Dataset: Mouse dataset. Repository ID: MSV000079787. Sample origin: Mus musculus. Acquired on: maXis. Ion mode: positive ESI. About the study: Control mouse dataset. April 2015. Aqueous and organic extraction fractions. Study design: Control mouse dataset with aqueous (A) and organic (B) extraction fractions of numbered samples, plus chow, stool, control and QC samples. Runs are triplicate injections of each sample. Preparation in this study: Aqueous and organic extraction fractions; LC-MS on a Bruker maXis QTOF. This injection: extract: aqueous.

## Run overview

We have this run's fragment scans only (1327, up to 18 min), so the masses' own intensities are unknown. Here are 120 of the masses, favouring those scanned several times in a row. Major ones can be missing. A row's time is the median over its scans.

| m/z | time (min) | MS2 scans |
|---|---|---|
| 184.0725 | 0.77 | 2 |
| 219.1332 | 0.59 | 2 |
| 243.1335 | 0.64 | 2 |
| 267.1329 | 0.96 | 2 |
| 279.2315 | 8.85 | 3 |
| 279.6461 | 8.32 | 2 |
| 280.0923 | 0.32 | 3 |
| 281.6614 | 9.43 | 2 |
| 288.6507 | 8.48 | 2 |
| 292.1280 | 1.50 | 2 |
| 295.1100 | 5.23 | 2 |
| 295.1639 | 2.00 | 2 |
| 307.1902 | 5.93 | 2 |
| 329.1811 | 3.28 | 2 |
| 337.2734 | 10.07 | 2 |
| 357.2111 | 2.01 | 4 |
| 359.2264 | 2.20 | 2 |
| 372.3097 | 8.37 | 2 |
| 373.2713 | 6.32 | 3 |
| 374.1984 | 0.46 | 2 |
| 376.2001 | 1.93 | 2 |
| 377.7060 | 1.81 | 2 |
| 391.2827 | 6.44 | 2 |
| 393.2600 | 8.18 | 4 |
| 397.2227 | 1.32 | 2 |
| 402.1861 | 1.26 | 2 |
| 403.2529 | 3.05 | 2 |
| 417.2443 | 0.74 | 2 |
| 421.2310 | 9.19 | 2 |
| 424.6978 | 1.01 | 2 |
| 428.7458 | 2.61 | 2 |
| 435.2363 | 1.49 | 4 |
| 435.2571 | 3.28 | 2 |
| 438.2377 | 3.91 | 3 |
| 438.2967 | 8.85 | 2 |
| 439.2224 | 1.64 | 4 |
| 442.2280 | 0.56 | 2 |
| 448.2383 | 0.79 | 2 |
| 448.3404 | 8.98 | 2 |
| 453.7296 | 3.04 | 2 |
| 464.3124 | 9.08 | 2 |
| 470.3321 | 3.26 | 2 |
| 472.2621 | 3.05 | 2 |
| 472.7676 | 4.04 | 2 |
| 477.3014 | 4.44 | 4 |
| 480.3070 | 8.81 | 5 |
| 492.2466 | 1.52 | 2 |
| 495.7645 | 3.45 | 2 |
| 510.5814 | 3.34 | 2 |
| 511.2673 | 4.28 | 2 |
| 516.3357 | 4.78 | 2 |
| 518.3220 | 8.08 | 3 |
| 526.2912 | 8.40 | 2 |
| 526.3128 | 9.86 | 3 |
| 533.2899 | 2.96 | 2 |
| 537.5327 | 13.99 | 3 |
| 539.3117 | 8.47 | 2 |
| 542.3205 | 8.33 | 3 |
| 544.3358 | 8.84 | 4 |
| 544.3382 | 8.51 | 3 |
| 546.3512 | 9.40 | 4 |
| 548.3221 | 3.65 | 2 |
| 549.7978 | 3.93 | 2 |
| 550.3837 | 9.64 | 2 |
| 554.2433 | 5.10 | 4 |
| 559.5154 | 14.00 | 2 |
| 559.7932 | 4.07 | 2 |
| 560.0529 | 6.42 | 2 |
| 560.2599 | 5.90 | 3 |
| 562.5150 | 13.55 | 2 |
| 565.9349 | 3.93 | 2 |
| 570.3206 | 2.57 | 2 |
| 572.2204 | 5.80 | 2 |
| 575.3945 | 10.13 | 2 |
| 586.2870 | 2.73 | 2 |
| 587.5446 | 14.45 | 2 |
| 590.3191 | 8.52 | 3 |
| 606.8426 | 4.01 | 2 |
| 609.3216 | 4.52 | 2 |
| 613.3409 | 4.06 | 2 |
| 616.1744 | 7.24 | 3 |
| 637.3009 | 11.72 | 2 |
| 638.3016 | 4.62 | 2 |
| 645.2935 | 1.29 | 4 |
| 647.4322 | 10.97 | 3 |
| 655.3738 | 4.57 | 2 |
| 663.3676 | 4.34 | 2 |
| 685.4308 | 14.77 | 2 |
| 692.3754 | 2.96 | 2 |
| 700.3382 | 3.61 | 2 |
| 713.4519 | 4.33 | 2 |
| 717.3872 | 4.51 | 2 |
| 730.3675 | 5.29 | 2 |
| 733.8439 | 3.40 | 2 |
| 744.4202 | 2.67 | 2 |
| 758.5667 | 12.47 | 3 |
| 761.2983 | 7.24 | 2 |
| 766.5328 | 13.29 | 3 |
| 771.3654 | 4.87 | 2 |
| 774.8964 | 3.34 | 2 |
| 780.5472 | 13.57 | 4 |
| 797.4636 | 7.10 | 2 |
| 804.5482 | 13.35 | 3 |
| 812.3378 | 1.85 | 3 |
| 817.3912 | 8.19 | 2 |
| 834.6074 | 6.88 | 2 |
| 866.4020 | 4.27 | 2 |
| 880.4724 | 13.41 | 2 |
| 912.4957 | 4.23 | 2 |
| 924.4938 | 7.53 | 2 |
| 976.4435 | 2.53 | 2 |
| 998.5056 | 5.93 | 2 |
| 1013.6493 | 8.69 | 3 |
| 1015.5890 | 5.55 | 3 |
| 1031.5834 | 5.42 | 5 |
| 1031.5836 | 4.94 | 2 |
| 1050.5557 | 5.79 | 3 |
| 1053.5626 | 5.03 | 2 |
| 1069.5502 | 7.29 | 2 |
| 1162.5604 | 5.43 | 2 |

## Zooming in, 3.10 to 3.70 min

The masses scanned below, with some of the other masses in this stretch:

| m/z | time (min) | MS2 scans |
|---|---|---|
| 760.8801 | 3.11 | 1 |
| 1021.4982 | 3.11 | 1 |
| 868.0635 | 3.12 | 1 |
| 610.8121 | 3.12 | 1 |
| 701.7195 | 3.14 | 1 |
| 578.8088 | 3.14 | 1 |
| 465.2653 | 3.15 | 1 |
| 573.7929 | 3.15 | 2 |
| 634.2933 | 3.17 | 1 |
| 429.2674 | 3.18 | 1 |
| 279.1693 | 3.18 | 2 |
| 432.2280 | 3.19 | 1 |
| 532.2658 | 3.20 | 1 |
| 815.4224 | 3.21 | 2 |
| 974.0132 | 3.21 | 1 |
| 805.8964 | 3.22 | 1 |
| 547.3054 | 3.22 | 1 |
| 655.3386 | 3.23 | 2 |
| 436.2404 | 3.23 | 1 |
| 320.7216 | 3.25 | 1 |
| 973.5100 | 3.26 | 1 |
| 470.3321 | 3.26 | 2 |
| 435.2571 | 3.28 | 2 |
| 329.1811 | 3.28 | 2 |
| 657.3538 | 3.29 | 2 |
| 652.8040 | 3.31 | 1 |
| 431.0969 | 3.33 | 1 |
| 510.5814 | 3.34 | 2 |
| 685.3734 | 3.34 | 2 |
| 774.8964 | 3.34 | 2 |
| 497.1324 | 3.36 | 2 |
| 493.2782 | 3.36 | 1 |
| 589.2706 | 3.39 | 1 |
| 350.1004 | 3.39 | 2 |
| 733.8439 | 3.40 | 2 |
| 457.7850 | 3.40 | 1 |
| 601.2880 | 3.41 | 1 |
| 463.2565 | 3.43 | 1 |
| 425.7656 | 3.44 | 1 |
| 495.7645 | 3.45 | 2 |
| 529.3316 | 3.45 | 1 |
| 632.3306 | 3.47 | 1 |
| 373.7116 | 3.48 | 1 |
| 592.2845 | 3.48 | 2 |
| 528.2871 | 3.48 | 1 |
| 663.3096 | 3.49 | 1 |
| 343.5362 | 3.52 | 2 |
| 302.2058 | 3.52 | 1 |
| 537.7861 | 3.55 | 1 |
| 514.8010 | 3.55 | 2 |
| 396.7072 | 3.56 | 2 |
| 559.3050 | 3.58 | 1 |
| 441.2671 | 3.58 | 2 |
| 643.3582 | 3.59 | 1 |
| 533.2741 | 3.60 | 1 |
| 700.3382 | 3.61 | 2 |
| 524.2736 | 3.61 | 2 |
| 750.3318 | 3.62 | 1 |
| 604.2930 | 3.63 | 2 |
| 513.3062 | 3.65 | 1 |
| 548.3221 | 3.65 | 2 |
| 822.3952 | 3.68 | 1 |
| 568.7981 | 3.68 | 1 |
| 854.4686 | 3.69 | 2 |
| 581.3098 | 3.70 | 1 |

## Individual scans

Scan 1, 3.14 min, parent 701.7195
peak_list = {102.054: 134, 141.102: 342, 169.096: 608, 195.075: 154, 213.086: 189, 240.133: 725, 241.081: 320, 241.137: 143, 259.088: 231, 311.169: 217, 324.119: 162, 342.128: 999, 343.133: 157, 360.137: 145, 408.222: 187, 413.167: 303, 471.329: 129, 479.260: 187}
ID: Fragments with one fitting formula: 102.054 C4H8NO2+. Formula: undetermined. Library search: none.

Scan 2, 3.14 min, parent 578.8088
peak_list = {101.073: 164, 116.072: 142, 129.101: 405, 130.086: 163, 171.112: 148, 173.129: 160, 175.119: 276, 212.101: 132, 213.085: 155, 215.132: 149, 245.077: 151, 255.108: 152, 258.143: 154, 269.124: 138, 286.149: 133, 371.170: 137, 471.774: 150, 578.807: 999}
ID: Fragments with one fitting formula: 116.072 C5H10NO2+. Formula: undetermined. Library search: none.

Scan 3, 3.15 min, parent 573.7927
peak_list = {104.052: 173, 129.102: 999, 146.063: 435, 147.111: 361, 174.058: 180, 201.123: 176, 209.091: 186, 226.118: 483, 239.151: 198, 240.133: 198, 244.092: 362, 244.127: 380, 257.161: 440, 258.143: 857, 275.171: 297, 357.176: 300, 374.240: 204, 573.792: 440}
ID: Fragments with one fitting formula: 147.111 C6H15N2O2+. Formula: undetermined. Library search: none.

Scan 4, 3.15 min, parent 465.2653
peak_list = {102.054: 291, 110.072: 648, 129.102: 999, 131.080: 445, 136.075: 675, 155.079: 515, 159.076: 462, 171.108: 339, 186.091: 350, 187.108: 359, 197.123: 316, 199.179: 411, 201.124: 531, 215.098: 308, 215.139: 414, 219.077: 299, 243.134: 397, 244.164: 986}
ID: Fragments with one fitting formula: 131.080 C5H11N2O2+, 102.054 C4H8NO2+. Formula: undetermined. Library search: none.

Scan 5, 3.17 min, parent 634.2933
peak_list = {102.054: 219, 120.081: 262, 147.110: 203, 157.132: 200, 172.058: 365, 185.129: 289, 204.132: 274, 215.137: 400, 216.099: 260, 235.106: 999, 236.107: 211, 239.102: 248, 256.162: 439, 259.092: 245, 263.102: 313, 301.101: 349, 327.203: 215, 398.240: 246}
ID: Fragments with one fitting formula: 102.054 C4H8NO2+. Formula: undetermined. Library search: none.

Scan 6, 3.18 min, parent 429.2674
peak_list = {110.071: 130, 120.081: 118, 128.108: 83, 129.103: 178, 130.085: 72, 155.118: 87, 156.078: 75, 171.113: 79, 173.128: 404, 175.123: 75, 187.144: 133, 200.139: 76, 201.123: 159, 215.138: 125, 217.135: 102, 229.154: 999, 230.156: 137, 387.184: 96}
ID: C20H37N4O6+; most likely C20H36N4O6 as [M+H]+. No structure assigned. This scan alone may not settle the call.
Peaks: 110.071 C5H8N3+; 128.108 C7H14NO+; 155.118 C8H15N2O+; 171.113 C8H15N2O2+; 173.128 C8H17N2O2+; 175.123 C11H15N2+; 187.144 C9H19N2O2+; 200.139 C9H18N3O2+; 201.123 C9H17N2O3+; 215.138 C10H19N2O3+; 217.135 C13H17N2O+; 229.154 C11H21N2O3+

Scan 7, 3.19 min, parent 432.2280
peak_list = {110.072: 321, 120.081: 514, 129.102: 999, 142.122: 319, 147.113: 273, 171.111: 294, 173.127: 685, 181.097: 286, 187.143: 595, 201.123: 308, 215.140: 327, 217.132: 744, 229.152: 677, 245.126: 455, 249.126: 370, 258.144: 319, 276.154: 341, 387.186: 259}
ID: Precursor loses C8H13NO5 to 229.152. Formula: undetermined. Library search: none.

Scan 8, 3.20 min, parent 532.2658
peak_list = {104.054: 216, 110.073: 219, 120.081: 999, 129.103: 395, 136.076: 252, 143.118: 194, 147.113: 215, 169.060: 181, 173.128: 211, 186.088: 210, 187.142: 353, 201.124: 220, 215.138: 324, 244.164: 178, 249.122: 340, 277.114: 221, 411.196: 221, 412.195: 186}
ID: Formula: undetermined. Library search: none.

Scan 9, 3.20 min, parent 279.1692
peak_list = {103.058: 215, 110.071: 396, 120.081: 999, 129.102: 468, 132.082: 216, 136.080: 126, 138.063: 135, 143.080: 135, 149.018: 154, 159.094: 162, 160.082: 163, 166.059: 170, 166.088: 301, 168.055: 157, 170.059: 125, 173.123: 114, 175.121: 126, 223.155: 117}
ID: Ion formula probably C15H23N2O3+.

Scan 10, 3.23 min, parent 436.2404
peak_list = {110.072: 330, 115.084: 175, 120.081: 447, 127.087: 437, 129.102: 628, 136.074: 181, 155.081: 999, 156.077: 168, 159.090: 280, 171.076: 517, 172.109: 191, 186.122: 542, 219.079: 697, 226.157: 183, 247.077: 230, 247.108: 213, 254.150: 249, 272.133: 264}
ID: Formula: undetermined. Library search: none.

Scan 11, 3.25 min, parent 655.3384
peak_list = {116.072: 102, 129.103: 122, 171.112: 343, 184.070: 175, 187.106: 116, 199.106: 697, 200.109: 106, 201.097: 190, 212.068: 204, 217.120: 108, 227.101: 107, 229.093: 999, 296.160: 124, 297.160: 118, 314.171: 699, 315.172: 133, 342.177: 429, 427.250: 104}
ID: Ion formula probably C28H47N8O10+.
Peaks: 116.072 C5H10NO2+; 171.112 C8H15N2O2+; 184.070 C7H10N3O3+; 201.097 C7H13N4O3+; 297.160 C18H21N2O2+

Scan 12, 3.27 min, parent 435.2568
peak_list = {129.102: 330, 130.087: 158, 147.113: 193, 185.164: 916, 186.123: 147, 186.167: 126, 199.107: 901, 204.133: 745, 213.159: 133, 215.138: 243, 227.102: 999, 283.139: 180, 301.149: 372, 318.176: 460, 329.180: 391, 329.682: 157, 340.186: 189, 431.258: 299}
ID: Ion formula probably C22H35N4O5+. This spectrum alone may not be enough to confirm it.
Peaks: 130.087 C6H12NO2+; 147.113 C6H15N2O2+; 185.164 C10H21N2O+; 186.123 C8H16N3O2+; 199.107 C9H15N2O3+; 204.133 C8H18N3O3+; 213.159 C11H21N2O2+; 215.138 C10H19N2O3+; 227.102 C10H15N2O4+; 283.139 C12H19N4O4+; 301.149 C12H21N4O5+; 329.180 C14H25N4O5+; 340.186 C16H26N3O5+

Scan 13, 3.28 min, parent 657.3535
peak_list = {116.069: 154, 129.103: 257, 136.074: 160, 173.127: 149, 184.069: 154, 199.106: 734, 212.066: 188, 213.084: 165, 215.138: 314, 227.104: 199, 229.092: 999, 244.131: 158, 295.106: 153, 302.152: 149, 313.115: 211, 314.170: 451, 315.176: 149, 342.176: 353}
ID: Fragments with one fitting formula: 116.069 C5H10NO2+. Formula: undetermined. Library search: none.

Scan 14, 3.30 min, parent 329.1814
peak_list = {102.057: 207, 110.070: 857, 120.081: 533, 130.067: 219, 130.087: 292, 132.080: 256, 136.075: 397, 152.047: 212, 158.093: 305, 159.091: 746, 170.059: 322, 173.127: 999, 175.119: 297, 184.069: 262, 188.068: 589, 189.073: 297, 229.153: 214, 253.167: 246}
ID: Ion formula probably C14H25N4O5+. This spectrum alone may not be enough to confirm it.
Possible structures for C14H24N4O5 [M+H]+ (probability): 29% Asn-Val-Pro, CC(C)C(NC(=O)C(N)CC(N)=O)C(=O)N1CCCC1C(=O)O; 71% something else
Peaks: 110.070 C5H8N3+; 130.087 C6H12NO2+; 132.080 C9H10N+; 136.075 C8H10NO+; 159.091 C10H11N2+; 170.059 C11H8NO+; 173.127 C8H17N2O2+; 175.119 C6H15N4O2+; 229.153 C11H21N2O3+

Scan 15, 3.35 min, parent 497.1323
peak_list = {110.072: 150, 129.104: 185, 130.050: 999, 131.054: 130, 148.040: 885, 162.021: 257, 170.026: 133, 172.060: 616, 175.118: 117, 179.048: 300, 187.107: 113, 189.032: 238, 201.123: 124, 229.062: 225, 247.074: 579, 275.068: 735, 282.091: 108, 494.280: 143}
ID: C20H25N4O9S+; most likely C20H24N4O9S as [M+H]+. No structure assigned. Class: Carboxylic acids and derivatives.
Possible structures for C20H24N4O9S [M+H]+ (probability): 10% CC(=O)NC(CCC(=O)NC(CSC(=O)c1ccccc1NC=O)C(=O)NCC(=O)O)C(=O)O (in silico); 90% something else
Peaks: 110.072 C5H8N3+; 130.050 C5H8NO3+; 148.040 C8H6NO2+; 162.021 C5H8NO3S+; 170.026 C7H8NO2S+; 172.060 C7H10NO4+; 175.118 C6H15N4O2+; 187.107 C8H15N2O3+; 201.123 C9H17N2O3+

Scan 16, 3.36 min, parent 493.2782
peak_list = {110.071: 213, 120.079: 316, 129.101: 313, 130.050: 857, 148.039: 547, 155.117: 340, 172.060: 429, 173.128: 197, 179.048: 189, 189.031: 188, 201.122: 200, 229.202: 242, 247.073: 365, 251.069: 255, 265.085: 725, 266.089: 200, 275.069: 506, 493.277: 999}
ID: [M+H]+ of C28H36N4O4; a weak lead is O=C1C2c3cc(ccc3OC2c2ccc(O)cc2)C2CC(O)=NCCCN1CCCCNCCCN2 or something close to it. This scan alone may not settle the call.
Possible structures for C28H36N4O4 [M+H]+ (probability): 31% O=C1C2c3cc(ccc3OC2c2ccc(O)cc2)C2CC(O)=NCCCN1CCCCNCCCN2; 11% O=C1CC2NCCCNCCCCN(CCCN1)C(=O)C=Cc1ccc(O)c(c1)Oc1ccc2cc1; 10% O=C1CC2NCCCNCCCCN(CCCN1)C(=O)C1c3c(cccc32)OC1c1ccc(O)cc1; 5% O=C1CC2NCCCCNCCCN(CCCN1)C(=O)C1c3cc2ccc3OC1c1ccc(O)cc1; 43% something else
Peaks: 110.071 C5H8N3+; 130.050 C5H8NO3+; 148.039 C8H6NO2+; 155.117 C8H15N2O+; 172.060 C7H10NO4+; 173.128 C8H17N2O2+; 179.048 C13H7O+; 189.031 C9H5N2O3+; 201.122 C9H17N2O3+; 229.202 C11H25N4O+; 251.069 C16H11O3+; 265.085 C17H13O3+; 275.069 C18H11O3+; 493.277 C28H37N4O4+ precursor

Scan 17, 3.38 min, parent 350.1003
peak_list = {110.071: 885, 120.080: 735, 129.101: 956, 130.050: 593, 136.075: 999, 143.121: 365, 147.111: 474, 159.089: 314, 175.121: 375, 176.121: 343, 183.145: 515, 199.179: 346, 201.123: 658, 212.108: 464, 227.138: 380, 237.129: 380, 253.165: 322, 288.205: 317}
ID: Fragments with one fitting formula: 130.050 C5H8NO3+. Formula: undetermined. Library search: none.

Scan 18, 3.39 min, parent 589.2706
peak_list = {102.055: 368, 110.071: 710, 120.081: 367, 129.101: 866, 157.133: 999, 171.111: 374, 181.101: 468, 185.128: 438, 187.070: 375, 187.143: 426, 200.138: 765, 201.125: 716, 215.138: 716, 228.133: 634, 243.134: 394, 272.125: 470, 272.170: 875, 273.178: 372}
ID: Fragments with one fitting formula: 102.055 C4H8NO2+. Formula: undetermined. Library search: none.

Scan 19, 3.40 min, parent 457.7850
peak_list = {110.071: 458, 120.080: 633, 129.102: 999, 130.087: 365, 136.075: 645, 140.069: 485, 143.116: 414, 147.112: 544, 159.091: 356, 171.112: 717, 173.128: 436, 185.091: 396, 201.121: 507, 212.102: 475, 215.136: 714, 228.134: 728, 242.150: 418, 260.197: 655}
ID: Formula: undetermined. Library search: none.

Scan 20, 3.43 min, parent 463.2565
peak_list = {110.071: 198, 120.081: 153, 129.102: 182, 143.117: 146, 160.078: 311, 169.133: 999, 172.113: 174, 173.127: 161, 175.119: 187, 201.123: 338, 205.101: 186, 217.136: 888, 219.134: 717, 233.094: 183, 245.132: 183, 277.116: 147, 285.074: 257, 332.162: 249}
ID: Ion formula probably C20H39N4O6S+.
Possible structures for C20H38N4O6S [M+H]+ (probability): 8% CCC(C)C(N)C(=O)NC(CCSC)C(=O)NC(C(=O)NC(C(=O)O)C(C)C)C(C)O (in silico); 5% CSCCC(NC(=O)C(N)CC(C)C)C(=O)NC(C(=O)NC(C(=O)O)C(C)C)C(C)O (in silico); 87% something else
Peaks: 110.071 C5H8N3+; 143.117 C7H15N2O+; 169.133 C9H17N2O+; 172.113 C12H14N+; 173.127 C8H17N2O2+; 175.119 C6H15N4O2+; 201.123 C9H17N2O3+; 217.136 C10H21N2OS+; 219.134 C9H19N2O4+; 277.116 C9H17N4O6+; 332.162 C14H26N3O4S+

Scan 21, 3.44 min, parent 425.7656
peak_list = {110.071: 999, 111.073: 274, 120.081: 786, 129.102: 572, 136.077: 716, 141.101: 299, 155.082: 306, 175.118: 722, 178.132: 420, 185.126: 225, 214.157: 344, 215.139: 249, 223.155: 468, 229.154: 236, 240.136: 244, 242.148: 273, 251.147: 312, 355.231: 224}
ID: Formula: undetermined. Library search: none.

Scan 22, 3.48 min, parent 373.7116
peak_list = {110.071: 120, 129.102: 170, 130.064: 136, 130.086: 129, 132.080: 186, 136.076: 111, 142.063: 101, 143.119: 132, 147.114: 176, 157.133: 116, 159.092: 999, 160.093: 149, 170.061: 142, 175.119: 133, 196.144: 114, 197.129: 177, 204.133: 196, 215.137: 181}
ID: Fragments with one fitting formula: 143.119 C7H15N2O+. Formula: undetermined. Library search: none.

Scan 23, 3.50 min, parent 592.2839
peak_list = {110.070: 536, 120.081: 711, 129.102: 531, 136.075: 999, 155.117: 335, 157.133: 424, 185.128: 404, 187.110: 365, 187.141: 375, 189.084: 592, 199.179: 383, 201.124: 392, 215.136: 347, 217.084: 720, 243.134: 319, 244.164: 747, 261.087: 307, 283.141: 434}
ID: Formula: undetermined. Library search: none.

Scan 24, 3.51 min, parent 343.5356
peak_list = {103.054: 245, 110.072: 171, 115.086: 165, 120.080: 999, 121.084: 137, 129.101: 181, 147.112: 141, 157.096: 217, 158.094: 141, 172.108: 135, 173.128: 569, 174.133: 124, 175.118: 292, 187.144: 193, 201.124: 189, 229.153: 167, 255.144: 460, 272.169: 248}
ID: Fragments with one fitting formula: 115.086 C5H11N2O+, 103.054 C8H7+. Formula: undetermined. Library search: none.

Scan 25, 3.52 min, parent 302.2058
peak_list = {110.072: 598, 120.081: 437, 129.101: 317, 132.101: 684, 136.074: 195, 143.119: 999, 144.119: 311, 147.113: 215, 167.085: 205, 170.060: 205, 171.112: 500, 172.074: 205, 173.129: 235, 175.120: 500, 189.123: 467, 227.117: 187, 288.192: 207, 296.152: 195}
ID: Ion formula probably C14H28N3O4+. This scan alone may not settle the call.
Possible structures for C14H27N3O4 [M+H]+ (probability): 10% Gly-Ile-Ile, CCC(C)C(NC(=O)C(NC(=O)CN)C(C)CC)C(=O)O; 8% Gly-Leu-Ile, CCC(C)C(NC(=O)C(CC(C)C)NC(=O)CN)C(=O)O; 7% Gly-Leu-Leu, CC(C)CC(NC(=O)C(CC(C)C)NC(=O)CN)C(=O)O; 6% Gly-Ile-Leu, CCC(C)C(NC(=O)CN)C(=O)NC(CC(C)C)C(=O)O; 4% Ala-Val-Ile, CCC(C)C(NC(=O)C(NC(=O)C(C)N)C(C)C)C(=O)O; 65% something else
Peaks: 110.072 C5H8N3+; 132.101 C6H14NO2+; 136.074 C8H10NO+; 143.119 C7H15N2O+; 147.113 C6H15N2O2+; 171.112 C8H15N2O2+; 173.129 C8H17N2O2+; 189.123 C8H17N2O3+; 288.192 C13H26N3O4+

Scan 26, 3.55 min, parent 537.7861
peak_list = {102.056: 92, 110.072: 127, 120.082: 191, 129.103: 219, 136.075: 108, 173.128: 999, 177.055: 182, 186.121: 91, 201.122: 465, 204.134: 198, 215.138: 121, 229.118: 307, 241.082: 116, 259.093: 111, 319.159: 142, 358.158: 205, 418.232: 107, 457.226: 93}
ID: Fragments with one fitting formula: 102.056 C4H8NO2+. Formula: undetermined. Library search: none.

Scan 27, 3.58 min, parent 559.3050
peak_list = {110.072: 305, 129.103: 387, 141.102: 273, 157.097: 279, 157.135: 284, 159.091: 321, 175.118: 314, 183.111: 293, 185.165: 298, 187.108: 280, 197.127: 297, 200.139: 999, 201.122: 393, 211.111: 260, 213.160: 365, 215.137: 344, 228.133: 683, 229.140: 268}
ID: Ion formula probably C24H43N6O9+. This scan alone may not settle the call.
Peaks: 110.072 C5H8N3+; 141.102 C7H13N2O+; 157.097 C7H13N2O2+; 159.091 C10H11N2+; 175.118 C6H15N4O2+; 185.165 C10H21N2O+; 187.108 C8H15N2O3+; 197.127 C10H17N2O2+; 200.139 C9H18N3O2+; 211.111 C15H15O+; 213.160 C11H21N2O2+; 228.133 C10H18N3O3+; 229.140 C8H17N6O2+

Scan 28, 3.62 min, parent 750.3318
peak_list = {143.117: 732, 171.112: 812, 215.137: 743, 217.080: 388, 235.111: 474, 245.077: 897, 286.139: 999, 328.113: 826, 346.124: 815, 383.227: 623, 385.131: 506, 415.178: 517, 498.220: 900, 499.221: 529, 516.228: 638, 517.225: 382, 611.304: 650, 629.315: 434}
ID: Formula: undetermined. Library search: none.

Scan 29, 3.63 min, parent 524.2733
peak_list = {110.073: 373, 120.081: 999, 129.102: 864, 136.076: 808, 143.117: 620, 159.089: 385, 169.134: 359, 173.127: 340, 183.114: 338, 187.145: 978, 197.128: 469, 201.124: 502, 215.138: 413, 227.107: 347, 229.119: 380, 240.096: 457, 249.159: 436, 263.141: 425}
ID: Formula: undetermined. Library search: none.

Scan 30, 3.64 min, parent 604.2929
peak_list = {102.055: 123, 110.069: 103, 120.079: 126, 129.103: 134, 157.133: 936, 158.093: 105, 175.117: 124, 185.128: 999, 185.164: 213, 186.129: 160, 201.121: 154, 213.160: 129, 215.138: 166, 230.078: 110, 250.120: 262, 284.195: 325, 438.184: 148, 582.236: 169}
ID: Fragments with one fitting formula: 102.055 C4H8NO2+. Formula: undetermined. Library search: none.

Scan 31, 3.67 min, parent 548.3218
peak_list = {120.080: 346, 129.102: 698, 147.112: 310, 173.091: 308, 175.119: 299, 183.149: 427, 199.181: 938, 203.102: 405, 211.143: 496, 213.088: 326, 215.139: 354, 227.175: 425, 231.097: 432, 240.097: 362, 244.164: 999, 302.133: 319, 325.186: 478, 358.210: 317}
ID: Ion formula probably C27H50NO8S+. This spectrum alone may not be enough to confirm it. Some main peaks are unassigned, so the spectrum may be mixed.

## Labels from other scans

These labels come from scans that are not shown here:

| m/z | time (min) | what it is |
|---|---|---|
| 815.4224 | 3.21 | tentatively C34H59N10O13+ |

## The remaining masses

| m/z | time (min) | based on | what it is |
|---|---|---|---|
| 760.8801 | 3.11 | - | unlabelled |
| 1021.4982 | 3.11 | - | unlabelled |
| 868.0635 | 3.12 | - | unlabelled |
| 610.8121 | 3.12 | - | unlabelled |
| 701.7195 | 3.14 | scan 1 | unlabelled |
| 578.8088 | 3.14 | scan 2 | unlabelled |
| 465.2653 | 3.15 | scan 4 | unlabelled |
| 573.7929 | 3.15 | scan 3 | unlabelled |
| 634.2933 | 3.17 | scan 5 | unlabelled |
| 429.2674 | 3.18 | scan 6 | probably C20H36N4O6 [M+H]+ |
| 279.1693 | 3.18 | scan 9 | tentatively C15H23N2O3+ |
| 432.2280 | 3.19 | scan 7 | unlabelled |
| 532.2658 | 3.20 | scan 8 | unlabelled |
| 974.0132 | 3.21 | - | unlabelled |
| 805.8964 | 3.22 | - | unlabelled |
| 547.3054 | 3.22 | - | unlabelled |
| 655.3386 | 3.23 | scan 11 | tentatively C28H47N8O10+ |
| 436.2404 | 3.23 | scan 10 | unlabelled |
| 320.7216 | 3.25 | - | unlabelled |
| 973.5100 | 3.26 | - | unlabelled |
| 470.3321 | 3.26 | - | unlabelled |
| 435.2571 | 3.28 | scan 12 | tentatively C22H35N4O5+ |
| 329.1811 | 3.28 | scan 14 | tentatively C14H25N4O5+ |
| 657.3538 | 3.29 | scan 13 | unlabelled |
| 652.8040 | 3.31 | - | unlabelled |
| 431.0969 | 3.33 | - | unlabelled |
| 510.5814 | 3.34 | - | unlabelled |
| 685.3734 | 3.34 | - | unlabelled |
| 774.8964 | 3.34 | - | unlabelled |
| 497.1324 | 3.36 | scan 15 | probably C20H24N4O9S [M+H]+ |
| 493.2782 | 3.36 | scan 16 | tentatively O=C1C2c3cc(ccc3OC2c2ccc(O)cc2)C2CC(O)=NCCCN1CCCCNCCCN2 or an isomer, C28H36N4O4 [M+H]+ |
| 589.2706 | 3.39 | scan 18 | unlabelled |
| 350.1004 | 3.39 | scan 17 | unlabelled |
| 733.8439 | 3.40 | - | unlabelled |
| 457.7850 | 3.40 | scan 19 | unlabelled |
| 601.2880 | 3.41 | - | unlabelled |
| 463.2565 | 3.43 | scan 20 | tentatively C20H39N4O6S+ |
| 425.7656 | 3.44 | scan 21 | unlabelled |
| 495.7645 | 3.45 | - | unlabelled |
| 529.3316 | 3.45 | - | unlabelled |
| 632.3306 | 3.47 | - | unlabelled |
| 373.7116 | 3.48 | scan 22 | unlabelled |
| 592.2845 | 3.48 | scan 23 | unlabelled |
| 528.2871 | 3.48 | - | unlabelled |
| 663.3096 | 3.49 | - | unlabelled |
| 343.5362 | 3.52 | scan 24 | unlabelled |
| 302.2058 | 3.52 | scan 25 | tentatively C14H28N3O4+ |
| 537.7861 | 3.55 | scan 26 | unlabelled |
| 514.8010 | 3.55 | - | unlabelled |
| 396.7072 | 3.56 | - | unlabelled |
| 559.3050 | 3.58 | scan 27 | tentatively C24H43N6O9+ |
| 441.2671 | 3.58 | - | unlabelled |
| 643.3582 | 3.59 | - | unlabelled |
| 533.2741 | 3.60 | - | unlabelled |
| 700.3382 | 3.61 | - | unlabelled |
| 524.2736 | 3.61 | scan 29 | unlabelled |
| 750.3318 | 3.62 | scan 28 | unlabelled |
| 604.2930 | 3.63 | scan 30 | unlabelled |
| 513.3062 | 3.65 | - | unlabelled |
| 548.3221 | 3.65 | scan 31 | tentatively C27H50NO8S+ (the spectrum may be mixed) |
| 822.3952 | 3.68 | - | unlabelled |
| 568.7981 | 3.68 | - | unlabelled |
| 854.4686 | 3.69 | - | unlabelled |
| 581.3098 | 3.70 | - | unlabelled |